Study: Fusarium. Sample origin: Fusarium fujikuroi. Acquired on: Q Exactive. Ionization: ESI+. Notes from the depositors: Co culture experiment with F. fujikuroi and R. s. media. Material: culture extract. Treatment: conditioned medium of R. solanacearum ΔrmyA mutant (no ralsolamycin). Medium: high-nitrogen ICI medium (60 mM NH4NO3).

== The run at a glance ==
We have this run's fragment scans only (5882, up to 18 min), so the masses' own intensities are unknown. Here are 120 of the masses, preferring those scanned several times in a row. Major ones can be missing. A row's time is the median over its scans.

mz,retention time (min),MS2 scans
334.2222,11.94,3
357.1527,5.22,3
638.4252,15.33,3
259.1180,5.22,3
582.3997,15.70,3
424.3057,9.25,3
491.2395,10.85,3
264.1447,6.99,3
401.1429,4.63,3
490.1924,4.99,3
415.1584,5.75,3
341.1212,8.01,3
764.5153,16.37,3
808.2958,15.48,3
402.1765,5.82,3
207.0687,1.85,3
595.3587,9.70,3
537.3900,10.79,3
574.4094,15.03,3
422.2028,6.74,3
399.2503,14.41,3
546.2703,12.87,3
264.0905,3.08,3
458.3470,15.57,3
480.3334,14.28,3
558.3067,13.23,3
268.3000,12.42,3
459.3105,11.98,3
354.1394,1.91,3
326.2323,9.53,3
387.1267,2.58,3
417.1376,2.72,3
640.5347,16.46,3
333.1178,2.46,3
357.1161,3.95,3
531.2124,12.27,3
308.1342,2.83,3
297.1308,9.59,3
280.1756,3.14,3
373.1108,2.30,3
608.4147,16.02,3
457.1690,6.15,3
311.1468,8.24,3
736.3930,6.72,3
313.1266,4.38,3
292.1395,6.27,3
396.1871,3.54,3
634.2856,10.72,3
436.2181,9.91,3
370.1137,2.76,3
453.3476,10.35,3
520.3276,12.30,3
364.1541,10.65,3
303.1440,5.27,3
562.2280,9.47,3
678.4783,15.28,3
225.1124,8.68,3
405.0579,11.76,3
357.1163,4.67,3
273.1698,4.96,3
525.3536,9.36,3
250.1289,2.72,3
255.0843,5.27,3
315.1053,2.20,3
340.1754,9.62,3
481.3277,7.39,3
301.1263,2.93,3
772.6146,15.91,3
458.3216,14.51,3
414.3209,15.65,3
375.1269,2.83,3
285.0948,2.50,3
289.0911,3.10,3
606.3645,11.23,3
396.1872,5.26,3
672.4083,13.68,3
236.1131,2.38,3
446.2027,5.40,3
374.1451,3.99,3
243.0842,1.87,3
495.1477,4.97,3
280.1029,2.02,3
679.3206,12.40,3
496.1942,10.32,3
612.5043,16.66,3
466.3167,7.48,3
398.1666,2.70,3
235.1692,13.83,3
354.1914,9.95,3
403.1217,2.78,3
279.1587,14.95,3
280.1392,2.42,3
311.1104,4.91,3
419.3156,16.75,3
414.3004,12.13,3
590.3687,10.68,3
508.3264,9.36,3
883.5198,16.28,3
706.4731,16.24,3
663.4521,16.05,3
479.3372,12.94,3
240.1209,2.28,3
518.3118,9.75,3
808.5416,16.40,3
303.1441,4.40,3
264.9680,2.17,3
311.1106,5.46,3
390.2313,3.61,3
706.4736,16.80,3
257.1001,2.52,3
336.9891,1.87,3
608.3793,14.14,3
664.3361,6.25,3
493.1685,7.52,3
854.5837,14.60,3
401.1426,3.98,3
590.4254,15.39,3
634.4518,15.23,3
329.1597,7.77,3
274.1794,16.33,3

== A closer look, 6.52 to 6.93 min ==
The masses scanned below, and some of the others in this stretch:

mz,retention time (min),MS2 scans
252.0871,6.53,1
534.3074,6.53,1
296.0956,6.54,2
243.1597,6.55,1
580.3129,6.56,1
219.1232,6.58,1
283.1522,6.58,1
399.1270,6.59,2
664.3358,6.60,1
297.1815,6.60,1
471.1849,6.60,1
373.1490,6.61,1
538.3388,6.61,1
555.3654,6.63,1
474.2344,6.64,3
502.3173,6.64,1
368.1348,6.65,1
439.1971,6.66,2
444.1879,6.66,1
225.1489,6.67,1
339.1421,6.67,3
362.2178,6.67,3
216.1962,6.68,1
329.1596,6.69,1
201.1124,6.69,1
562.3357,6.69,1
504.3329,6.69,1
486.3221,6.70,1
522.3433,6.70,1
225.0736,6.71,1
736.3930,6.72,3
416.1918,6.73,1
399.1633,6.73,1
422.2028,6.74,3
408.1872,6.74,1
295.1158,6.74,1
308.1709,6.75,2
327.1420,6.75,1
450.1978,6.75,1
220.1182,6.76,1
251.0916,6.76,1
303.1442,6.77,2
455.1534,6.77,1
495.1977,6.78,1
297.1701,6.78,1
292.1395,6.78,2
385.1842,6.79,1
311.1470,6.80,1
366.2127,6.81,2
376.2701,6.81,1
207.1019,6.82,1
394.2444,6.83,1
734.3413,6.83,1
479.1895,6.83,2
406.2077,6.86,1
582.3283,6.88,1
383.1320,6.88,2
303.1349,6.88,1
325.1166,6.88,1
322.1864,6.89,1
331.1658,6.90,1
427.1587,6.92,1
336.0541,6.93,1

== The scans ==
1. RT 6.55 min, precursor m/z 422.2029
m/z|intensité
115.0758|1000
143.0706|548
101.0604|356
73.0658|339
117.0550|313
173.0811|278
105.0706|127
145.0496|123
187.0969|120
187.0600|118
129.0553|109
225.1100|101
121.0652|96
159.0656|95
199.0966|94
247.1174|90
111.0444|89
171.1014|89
Ranked ion formulas (unconfirmed): C18H32NO10+ 0.65. Top candidate: [M+NH4]+ of C18H28O10. If C18H32NO10+: fragment formulas: 247.1174 C11H19O6+, 199.0966 C10H15O4+, 187.0969 C9H15O4+, 187.0600 C8H11O5+, 173.0811 C8H13O4+, 171.1014 C9H15O3+, 159.0656 C7H11O4+, 145.0496 C6H9O4+, 129.0553 C6H9O3+, 121.0652 C8H9O+, 117.0550 C5H9O3+, 115.0758 C6H11O2+, 111.0444 C6H7O2+, 105.0706 C8H9+, 101.0604 C5H9O2+, 73.0658 C4H9O+. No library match.

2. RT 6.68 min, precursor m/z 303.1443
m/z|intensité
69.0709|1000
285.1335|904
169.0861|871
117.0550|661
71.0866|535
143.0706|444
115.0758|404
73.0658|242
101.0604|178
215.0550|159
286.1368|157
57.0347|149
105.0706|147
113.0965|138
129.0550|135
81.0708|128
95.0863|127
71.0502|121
Ion C14H23O7+, likely [M+H]+ of C14H22O7; structure open. Estimated probability 0.82.
Assigned peaks:
285.1335: C14H21O6+ loss of H2O
215.0550: C9H11O6+ loss of C5H12O
169.0861: C9H13O3+ loss of C5H10O4
129.0550: C6H9O3+ loss of C8H14O4
117.0550: C5H9O3+ loss of C9H14O4
115.0758: C6H11O2+ loss of C8H12O5
113.0965: C7H13O+ loss of C7H10O6
105.0706: C8H9+ loss of C6H14O7
101.0604: C5H9O2+
95.0863: C7H11+
81.0708: C6H9+
73.0658: C4H9O+
71.0866: C5H11+
71.0502: C4H7O+
69.0709: C5H9+
57.0347: C3H5O+

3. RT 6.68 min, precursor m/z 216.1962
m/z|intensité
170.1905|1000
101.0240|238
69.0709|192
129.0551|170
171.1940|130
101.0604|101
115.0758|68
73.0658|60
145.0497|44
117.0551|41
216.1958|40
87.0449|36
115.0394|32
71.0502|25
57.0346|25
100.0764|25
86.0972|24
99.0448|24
Ion C12H26NO2+, likely [M+H]+ of C12H25NO2; structure open. Estimated probability 1.00.
Assigned peaks:
216.1958: precursor
170.1905: C11H24N+ loss of CH2O2
115.0758: C6H11O2+ loss of C6H15N
101.0604: C5H9O2+ loss of C7H17N
73.0658: C4H9O+ loss of C8H17NO
69.0709: C5H9+ loss of C7H17NO2

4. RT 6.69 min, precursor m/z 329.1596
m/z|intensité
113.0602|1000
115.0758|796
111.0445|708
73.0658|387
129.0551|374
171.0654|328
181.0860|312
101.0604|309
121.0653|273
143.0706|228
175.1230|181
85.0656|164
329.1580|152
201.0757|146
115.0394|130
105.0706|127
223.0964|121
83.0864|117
Best ion formula, uncertain: C16H25O7+. Estimated probability 0.82.
Assigned peaks:
329.1580: precursor
223.0964: C12H15O4+ loss of C4H10O3
201.0757: C9H13O5+ loss of C7H12O2
181.0860: C10H13O3+ loss of C6H12O4
171.0654: C8H11O4+ loss of C8H14O3
129.0551: C6H9O3+
121.0653: C8H9O+
115.0758: C6H11O2+
115.0394: C5H7O3+
113.0602: C6H9O2+
111.0445: C6H7O2+
105.0706: C8H9+
101.0604: C5H9O2+
85.0656: C5H9O+
83.0864: C6H11+
73.0658: C4H9O+

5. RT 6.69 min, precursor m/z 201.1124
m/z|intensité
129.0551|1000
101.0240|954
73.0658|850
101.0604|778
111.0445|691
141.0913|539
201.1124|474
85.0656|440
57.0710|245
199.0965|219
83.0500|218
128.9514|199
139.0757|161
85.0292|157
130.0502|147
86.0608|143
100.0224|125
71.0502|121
Composition C10H17O4+; not identified further. Estimated probability 0.97.
Assigned peaks:
201.1124: precursor
141.0913: C8H13O2+ loss of C2H4O2
139.0757: C8H11O2+ loss of C2H6O2
129.0551: C6H9O3+ loss of C4H8O
111.0445: C6H7O2+ loss of C4H10O2
101.0604: C5H9O2+ loss of C5H8O2
101.0240: C4H5O3+ loss of C6H12O
85.0656: C5H9O+ loss of C5H8O3
85.0292: C4H5O2+ loss of C6H12O2
83.0500: C5H7O+ loss of C5H10O3
73.0658: C4H9O+ loss of C6H8O3
71.0502: C4H7O+ loss of C6H10O3
57.0710: C4H9+ loss of C6H8O4

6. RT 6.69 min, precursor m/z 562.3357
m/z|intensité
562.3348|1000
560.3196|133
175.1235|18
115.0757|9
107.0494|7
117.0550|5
Best ion formula, uncertain: C29H49NNaO8+. Another ion of the same compound would help confirm this.

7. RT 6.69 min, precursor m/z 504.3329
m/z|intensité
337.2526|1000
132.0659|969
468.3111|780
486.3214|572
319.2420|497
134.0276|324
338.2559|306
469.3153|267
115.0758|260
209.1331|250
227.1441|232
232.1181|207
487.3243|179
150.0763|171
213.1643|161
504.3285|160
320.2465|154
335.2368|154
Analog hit: Ser-CA | CC(CCC(=O)NC(CO)C(=O)O)C1CCC2C3C(O)CC4CC(O)CCC4(C)C3CC(O)C12C | [M+H-H2O]+ | delta +26.0157 | +C2H2. That gives C29H46NO6+. Treat the relationship as a lead only.
Assigned peaks:
504.3285: precursor
486.3214: C29H44NO5+ loss of H2O
468.3111: C29H42NO4+ loss of 2 H2O
337.2526: C24H33O+ loss of C5H13NO5
227.1441: C16H19O+
213.1643: C16H21+
209.1331: C16H17+
132.0659: C5H10NO3+

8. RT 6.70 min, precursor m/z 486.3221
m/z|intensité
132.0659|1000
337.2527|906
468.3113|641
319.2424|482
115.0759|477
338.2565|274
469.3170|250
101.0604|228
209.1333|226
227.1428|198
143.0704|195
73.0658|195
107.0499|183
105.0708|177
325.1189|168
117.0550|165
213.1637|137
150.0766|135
Best ion formula, uncertain: C29H44NO5+. Estimated probability 0.76.
Assigned peaks:
468.3113: C29H42NO4+ loss of H2O
337.2527: C24H33O+ loss of C5H11NO4
319.2424: C24H31+ loss of C5H13NO5
227.1428: C16H19O+
213.1637: C16H21+
209.1333: C16H17+
150.0766: C5H12NO4+
132.0659: C5H10NO3+
117.0550: C5H9O3+
115.0759: C6H11O2+
107.0499: C7H7O+
105.0708: C8H9+
101.0604: C5H9O2+
73.0658: C4H9O+

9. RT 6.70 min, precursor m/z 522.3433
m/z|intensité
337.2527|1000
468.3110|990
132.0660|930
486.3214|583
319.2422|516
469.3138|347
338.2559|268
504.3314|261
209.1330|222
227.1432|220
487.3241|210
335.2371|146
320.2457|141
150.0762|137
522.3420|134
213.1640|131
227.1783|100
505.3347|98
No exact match. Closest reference: Val-CA, CC(C)C(NC(=O)CCC(C)C1CCC2C3C(O)CC4CC(O)CCC4(C)C3CC(O)C12C)C(=O)O ([M+H]+ 508.3633), shifted by +13.9793 (+O -H2). Likely C29H47NO7, observed as [M+H]+. Likely change: CH2 oxidized to a carbonyl. The link is tentative.
Assigned peaks:
522.3420: precursor
486.3214: C29H44NO5+ loss of 2 H2O
468.3110: C29H42NO4+ loss of 3 H2O
227.1432: C16H19O+
213.1640: C16H21+
209.1330: C16H17+
132.0660: C5H10NO3+

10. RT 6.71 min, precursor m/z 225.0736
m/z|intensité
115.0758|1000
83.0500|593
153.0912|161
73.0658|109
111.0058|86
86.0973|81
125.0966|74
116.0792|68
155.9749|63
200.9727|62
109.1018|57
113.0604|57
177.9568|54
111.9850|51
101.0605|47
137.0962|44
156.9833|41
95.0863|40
Small ions: 83.0500 C5H7O+, 73.0658 C4H9O+. No confident formula. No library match.

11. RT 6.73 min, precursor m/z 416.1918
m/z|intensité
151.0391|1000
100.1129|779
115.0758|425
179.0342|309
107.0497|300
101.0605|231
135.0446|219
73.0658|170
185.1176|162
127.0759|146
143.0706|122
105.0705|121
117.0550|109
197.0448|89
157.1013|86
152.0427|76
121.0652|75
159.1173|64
Best ion formula, uncertain: C19H30NO9+. Estimated probability 0.56.
Assigned peaks:
197.0448: C9H9O5+
185.1176: C10H17O3+
179.0342: C9H7O4+
159.1173: C12H15+
157.1013: C12H13+
151.0391: C8H7O3+
135.0446: C8H7O2+
127.0759: C7H11O2+
121.0652: C8H9O+
117.0550: C5H9O3+
115.0758: C6H11O2+
107.0497: C7H7O+
105.0705: C8H9+
101.0605: C5H9O2+
73.0658: C4H9O+

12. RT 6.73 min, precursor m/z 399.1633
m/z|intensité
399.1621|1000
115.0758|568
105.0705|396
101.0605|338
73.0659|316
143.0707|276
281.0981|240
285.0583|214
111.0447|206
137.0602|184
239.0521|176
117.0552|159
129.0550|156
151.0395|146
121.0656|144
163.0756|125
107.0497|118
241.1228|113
Small ions: 117.0552 C5H9O3+, 105.0705 C8H9+, 101.0605 C5H9O2+, 73.0659 C4H9O+. Ranked ion formulas (unconfirmed): C17H28NaO9+ 0.16; C23H27O4S+ 0.09. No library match.

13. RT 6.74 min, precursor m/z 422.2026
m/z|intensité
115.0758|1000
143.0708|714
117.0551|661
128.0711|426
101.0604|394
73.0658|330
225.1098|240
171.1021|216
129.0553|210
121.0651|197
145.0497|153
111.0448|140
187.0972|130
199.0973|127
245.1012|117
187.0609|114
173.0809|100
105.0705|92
Ranked ion formulas (unconfirmed): C18H32NO10+ 0.69. If C18H32NO10+: fragment formulas: 199.0973 C10H15O4+, 187.0972 C9H15O4+, 187.0609 C8H11O5+, 173.0809 C8H13O4+, 171.1021 C9H15O3+, 145.0497 C6H9O4+, 129.0553 C6H9O3+, 121.0651 C8H9O+, 117.0551 C5H9O3+, 115.0758 C6H11O2+, 111.0448 C6H7O2+, 105.0705 C8H9+, 101.0604 C5H9O2+, 73.0658 C4H9O+. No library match.

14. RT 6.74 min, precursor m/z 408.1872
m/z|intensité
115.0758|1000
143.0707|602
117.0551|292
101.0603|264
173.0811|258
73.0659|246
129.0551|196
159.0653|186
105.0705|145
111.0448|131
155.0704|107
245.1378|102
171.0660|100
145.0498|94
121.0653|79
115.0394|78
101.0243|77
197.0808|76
Ranked ion formulas (unconfirmed): C17H30NO10+ 0.66. If C17H30NO10+: fragment formulas: 245.1378 C12H21O5+, 197.0808 C10H13O4+, 173.0811 C8H13O4+, 171.0660 C8H11O4+, 159.0653 C7H11O4+, 155.0704 C8H11O3+, 145.0498 C6H9O4+, 129.0551 C6H9O3+, 121.0653 C8H9O+, 117.0551 C5H9O3+, 115.0758 C6H11O2+, 115.0394 C5H7O3+, 111.0448 C6H7O2+, 105.0705 C8H9+, 101.0603 C5H9O2+, 101.0243 C4H5O3+, 73.0659 C4H9O+. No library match.

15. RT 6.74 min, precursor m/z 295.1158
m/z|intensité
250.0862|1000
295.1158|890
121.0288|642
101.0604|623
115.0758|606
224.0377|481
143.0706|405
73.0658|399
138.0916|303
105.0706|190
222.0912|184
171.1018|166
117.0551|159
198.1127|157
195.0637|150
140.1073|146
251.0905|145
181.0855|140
Ion C13H20NaO6+, likely [M+Na]+ of C13H20O6; structure open. Another ion of the same compound would help confirm this. Estimated probability 0.70.
Assigned peaks:
295.1158: precursor
195.0637: C8H12NaO4+ loss of C5H8O2
181.0855: C10H13O3+ loss of C3H7NaO3
171.1018: C9H15O3+ loss of C4H5NaO3
121.0288: C7H5O2+
117.0551: C5H9O3+ loss of C8H11NaO3
115.0758: C6H11O2+ loss of C7H9NaO4
105.0706: C8H9+ loss of C5H11NaO6
101.0604: C5H9O2+ loss of C8H11NaO4
73.0658: C4H9O+

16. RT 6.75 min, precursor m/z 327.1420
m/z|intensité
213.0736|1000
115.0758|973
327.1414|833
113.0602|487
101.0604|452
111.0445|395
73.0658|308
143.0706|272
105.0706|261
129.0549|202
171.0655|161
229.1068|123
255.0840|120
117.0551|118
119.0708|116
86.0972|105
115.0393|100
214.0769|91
Small ions: 119.0708 C5H11O3+, 117.0551 C5H9O3+, 115.0393 C5H7O3+, 105.0706 C8H9+, 101.0604 C5H9O2+, 86.0972 C5H12N+, 73.0658 C4H9O+. No confident formula. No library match.

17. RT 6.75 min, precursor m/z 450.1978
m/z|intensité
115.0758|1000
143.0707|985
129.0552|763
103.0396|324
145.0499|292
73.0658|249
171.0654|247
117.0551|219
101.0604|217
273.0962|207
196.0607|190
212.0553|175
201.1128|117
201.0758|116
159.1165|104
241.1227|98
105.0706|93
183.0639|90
Ranked ion formulas (unconfirmed): C19H32NO11+ 0.62. If C19H32NO11+: fragment formulas: 273.0962 C12H17O7+, 241.1227 C16H17O2+, 212.0553 C9H10NO5+, 201.1128 C10H17O4+, 201.0758 C9H13O5+, 196.0607 C9H10NO4+, 171.0654 C8H11O4+, 159.1165 C12H15+, 145.0499 C6H9O4+, 129.0552 C6H9O3+, 117.0551 C5H9O3+, 115.0758 C6H11O2+, 105.0706 C8H9+, 103.0396 C4H7O3+, 101.0604 C5H9O2+, 73.0658 C4H9O+. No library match.

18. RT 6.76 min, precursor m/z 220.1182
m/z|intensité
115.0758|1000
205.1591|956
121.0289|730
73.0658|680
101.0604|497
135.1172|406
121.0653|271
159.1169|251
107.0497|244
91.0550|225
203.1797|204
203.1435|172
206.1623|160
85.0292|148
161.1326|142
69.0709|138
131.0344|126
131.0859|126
Best ion formula, uncertain: C9H18NO5+. The call may need more than this one scan. Estimated probability 0.69.
Assigned peaks:
131.0344: C5H7O4+ loss of C4H11NO
121.0653: C8H9O+
121.0289: C7H5O2+
115.0758: C6H11O2+ loss of C3H7NO3
107.0497: C7H7O+
101.0604: C5H9O2+ loss of C4H9NO3
91.0550: C7H7+
85.0292: C4H5O2+ loss of C5H13NO3
73.0658: C4H9O+ loss of C5H9NO4
69.0709: C5H9+ loss of C4H9NO5

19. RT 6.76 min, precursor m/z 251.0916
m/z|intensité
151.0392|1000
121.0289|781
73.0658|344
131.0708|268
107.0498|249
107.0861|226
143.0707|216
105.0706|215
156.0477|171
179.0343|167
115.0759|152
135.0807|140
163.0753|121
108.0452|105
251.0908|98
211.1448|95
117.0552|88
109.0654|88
Best ion formula, uncertain: C13H15O5+. Estimated probability 0.68.
Assigned peaks:
251.0908: precursor
179.0343: C9H7O4+ loss of C4H8O
163.0753: C10H11O2+ loss of C3H4O3
151.0392: C8H7O3+ loss of C5H8O2
135.0807: C9H11O+ loss of C4H4O4
131.0708: C6H11O3+ loss of C7H4O2
121.0289: C7H5O2+ loss of C6H10O3
117.0552: C5H9O3+ loss of C8H6O2
115.0759: C6H11O2+ loss of C7H4O3
109.0654: C7H9O+ loss of C6H6O4
107.0861: C8H11+ loss of C5H4O5
107.0498: C7H7O+ loss of C6H8O4
105.0706: C8H9+ loss of C5H6O5
73.0658: C4H9O+ loss of C9H6O4

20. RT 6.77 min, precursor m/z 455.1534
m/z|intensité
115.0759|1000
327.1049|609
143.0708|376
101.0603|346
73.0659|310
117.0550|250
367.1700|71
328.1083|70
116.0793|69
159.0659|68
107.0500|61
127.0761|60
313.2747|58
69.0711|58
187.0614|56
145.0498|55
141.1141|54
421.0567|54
Small ions: 117.0550 C5H9O3+, 107.0500 C7H7O+, 73.0659 C4H9O+, 69.0711 C5H9+. No confident formula. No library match.

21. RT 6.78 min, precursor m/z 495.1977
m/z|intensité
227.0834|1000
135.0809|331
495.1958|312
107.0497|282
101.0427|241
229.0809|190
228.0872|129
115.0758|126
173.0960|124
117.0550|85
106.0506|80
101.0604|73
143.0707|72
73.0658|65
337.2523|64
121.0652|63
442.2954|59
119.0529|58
Small ions: 117.0550 C5H9O3+, 106.0506 C3H8NO3+, 73.0658 C4H9O+. No confident formula. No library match.

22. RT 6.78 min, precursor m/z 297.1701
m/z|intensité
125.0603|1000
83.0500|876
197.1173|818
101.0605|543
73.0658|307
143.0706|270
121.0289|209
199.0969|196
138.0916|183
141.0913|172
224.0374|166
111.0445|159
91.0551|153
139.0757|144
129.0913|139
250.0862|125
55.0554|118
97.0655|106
Small ions: 101.0605 C5H9O2+, 91.0551 C7H7+, 83.0500 C5H7O+, 73.0658 C4H9O+, 55.0554 C4H7+. Possible markers: 91.0551 (benzyl or tropylium). No confident formula. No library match.

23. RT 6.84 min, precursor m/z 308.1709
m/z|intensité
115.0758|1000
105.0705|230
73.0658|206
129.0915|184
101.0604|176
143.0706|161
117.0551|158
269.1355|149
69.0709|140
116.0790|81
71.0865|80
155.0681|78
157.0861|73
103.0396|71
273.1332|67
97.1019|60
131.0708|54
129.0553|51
Best ion formula, uncertain: C13H26NO7+. Another ion of the same compound would help confirm this. Estimated probability 0.58.
Assigned peaks:
273.1332: C13H21O6+ loss of H2O + NH3
157.0861: C8H13O3+ loss of C5H13NO4
131.0708: C6H11O3+ loss of C7H15NO4
129.0915: C7H13O2+ loss of C6H13NO5
129.0553: C6H9O3+ loss of C7H17NO4
117.0551: C5H9O3+ loss of C8H17NO4
115.0758: C6H11O2+ loss of C7H15NO5
105.0705: C8H9+
103.0396: C4H7O3+
101.0604: C5H9O2+
97.1019: C7H13+
73.0658: C4H9O+
71.0865: C5H11+
69.0709: C5H9+

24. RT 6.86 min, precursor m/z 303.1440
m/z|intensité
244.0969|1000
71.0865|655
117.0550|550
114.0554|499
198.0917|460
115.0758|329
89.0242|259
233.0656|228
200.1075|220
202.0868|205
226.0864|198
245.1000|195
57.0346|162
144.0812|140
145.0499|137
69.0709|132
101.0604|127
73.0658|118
Best ion formula, uncertain: C14H23O7+. A better scan would help confirm this.

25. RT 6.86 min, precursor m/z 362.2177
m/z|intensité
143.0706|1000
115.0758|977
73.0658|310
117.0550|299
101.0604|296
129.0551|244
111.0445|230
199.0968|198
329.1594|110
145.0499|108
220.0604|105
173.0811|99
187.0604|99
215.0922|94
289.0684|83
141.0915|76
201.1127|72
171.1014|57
Ranked ion formulas (unconfirmed): C17H32NO7+ 0.61. If C17H32NO7+: assigned product ions: 215.0922 C10H15O5+, 201.1127 C10H17O4+, 199.0968 C10H15O4+, 187.0604 C8H11O5+, 173.0811 C8H13O4+, 171.1014 C9H15O3+, 145.0499 C6H9O4+, 141.0915 C8H13O2+, 129.0551 C6H9O3+, 117.0550 C5H9O3+, 115.0758 C6H11O2+, 111.0445 C6H7O2+, 101.0604 C5H9O2+, 73.0658 C4H9O+. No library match.

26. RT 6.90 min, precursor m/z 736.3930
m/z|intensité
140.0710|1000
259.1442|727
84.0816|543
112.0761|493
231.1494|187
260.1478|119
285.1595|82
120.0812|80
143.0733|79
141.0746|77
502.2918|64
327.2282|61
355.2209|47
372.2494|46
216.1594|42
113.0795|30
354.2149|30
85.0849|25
Small ions: 120.0812 C8H10N+, 84.0816 C5H10N+. Possible markers: 84.0816 (lysine or pipecolate immonium). No confident formula. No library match.

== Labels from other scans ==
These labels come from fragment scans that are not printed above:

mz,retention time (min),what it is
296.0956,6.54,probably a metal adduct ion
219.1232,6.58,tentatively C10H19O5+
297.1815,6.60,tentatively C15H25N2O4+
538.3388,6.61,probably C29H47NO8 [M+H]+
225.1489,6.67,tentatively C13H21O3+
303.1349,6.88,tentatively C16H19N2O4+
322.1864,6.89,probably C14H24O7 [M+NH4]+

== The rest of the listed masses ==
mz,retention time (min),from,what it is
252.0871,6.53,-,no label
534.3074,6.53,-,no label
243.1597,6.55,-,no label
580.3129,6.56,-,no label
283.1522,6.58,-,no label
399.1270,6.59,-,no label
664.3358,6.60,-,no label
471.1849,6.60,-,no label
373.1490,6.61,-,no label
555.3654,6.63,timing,probably [M+NH4]+ of the molecule that gives 538.3388 (C29H47NO8)
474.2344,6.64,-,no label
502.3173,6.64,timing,probably [M+H-2H2O]+ of the molecule that gives 538.3388 (C29H47NO8)
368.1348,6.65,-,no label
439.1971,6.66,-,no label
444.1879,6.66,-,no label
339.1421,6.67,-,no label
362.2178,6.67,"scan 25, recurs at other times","no label (perhaps background, or a peak's tail)"
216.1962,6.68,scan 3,probably C12H25NO2 [M+H]+
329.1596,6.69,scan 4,tentatively C16H25O7+
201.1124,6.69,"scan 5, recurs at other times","C10H17O4+ (perhaps background, or a peak's tail)"
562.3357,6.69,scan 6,tentatively C29H49NNaO8+
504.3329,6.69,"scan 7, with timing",probably [M+H-H2O]+ of the molecule that gives 522.3433 (C29H47NO7)
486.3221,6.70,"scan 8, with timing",probably [M+H-2H2O]+ of the molecule that gives 522.3433 (C29H47NO7)
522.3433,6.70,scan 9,probably C29H47NO7 [M+H]+
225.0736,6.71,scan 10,no label
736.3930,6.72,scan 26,no label
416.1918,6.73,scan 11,tentatively C19H30NO9+
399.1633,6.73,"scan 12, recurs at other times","no label (perhaps background, or a peak's tail)"
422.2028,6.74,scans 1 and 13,no label
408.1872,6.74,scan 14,no label
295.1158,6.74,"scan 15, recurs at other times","probably C13H20O6 [M+Na]+ (perhaps background, or a peak's tail)"
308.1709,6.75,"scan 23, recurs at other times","tentatively C13H26NO7+ (perhaps background, or a peak's tail)"
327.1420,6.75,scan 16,no label
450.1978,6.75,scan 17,no label
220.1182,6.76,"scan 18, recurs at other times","tentatively C9H18NO5+ (perhaps background, or a peak's tail)"
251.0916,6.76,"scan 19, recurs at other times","tentatively C13H15O5+ (perhaps background, or a peak's tail)"
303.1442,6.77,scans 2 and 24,probably C14H22O7 [M+H]+
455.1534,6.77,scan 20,no label
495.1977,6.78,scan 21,no label
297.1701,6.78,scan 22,no label
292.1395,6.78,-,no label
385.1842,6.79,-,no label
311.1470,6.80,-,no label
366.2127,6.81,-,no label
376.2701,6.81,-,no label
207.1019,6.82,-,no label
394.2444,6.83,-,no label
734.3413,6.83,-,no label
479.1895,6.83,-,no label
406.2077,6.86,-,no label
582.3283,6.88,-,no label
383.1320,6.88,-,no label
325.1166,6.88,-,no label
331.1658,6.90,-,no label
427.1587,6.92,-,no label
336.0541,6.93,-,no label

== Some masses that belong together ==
- At 6.61 min, 3 masses probably come from one molecule, C29H47NO8: 538.3388 [M+H]+, 555.3654 [M+NH4]+ and 502.3173 [M+H-2H2O]+.
- At 6.70 min, 3 masses probably come from one molecule, C29H47NO7: 522.3433 [M+H]+, 504.3329 [M+H-H2O]+ and 486.3221 [M+H-2H2O]+.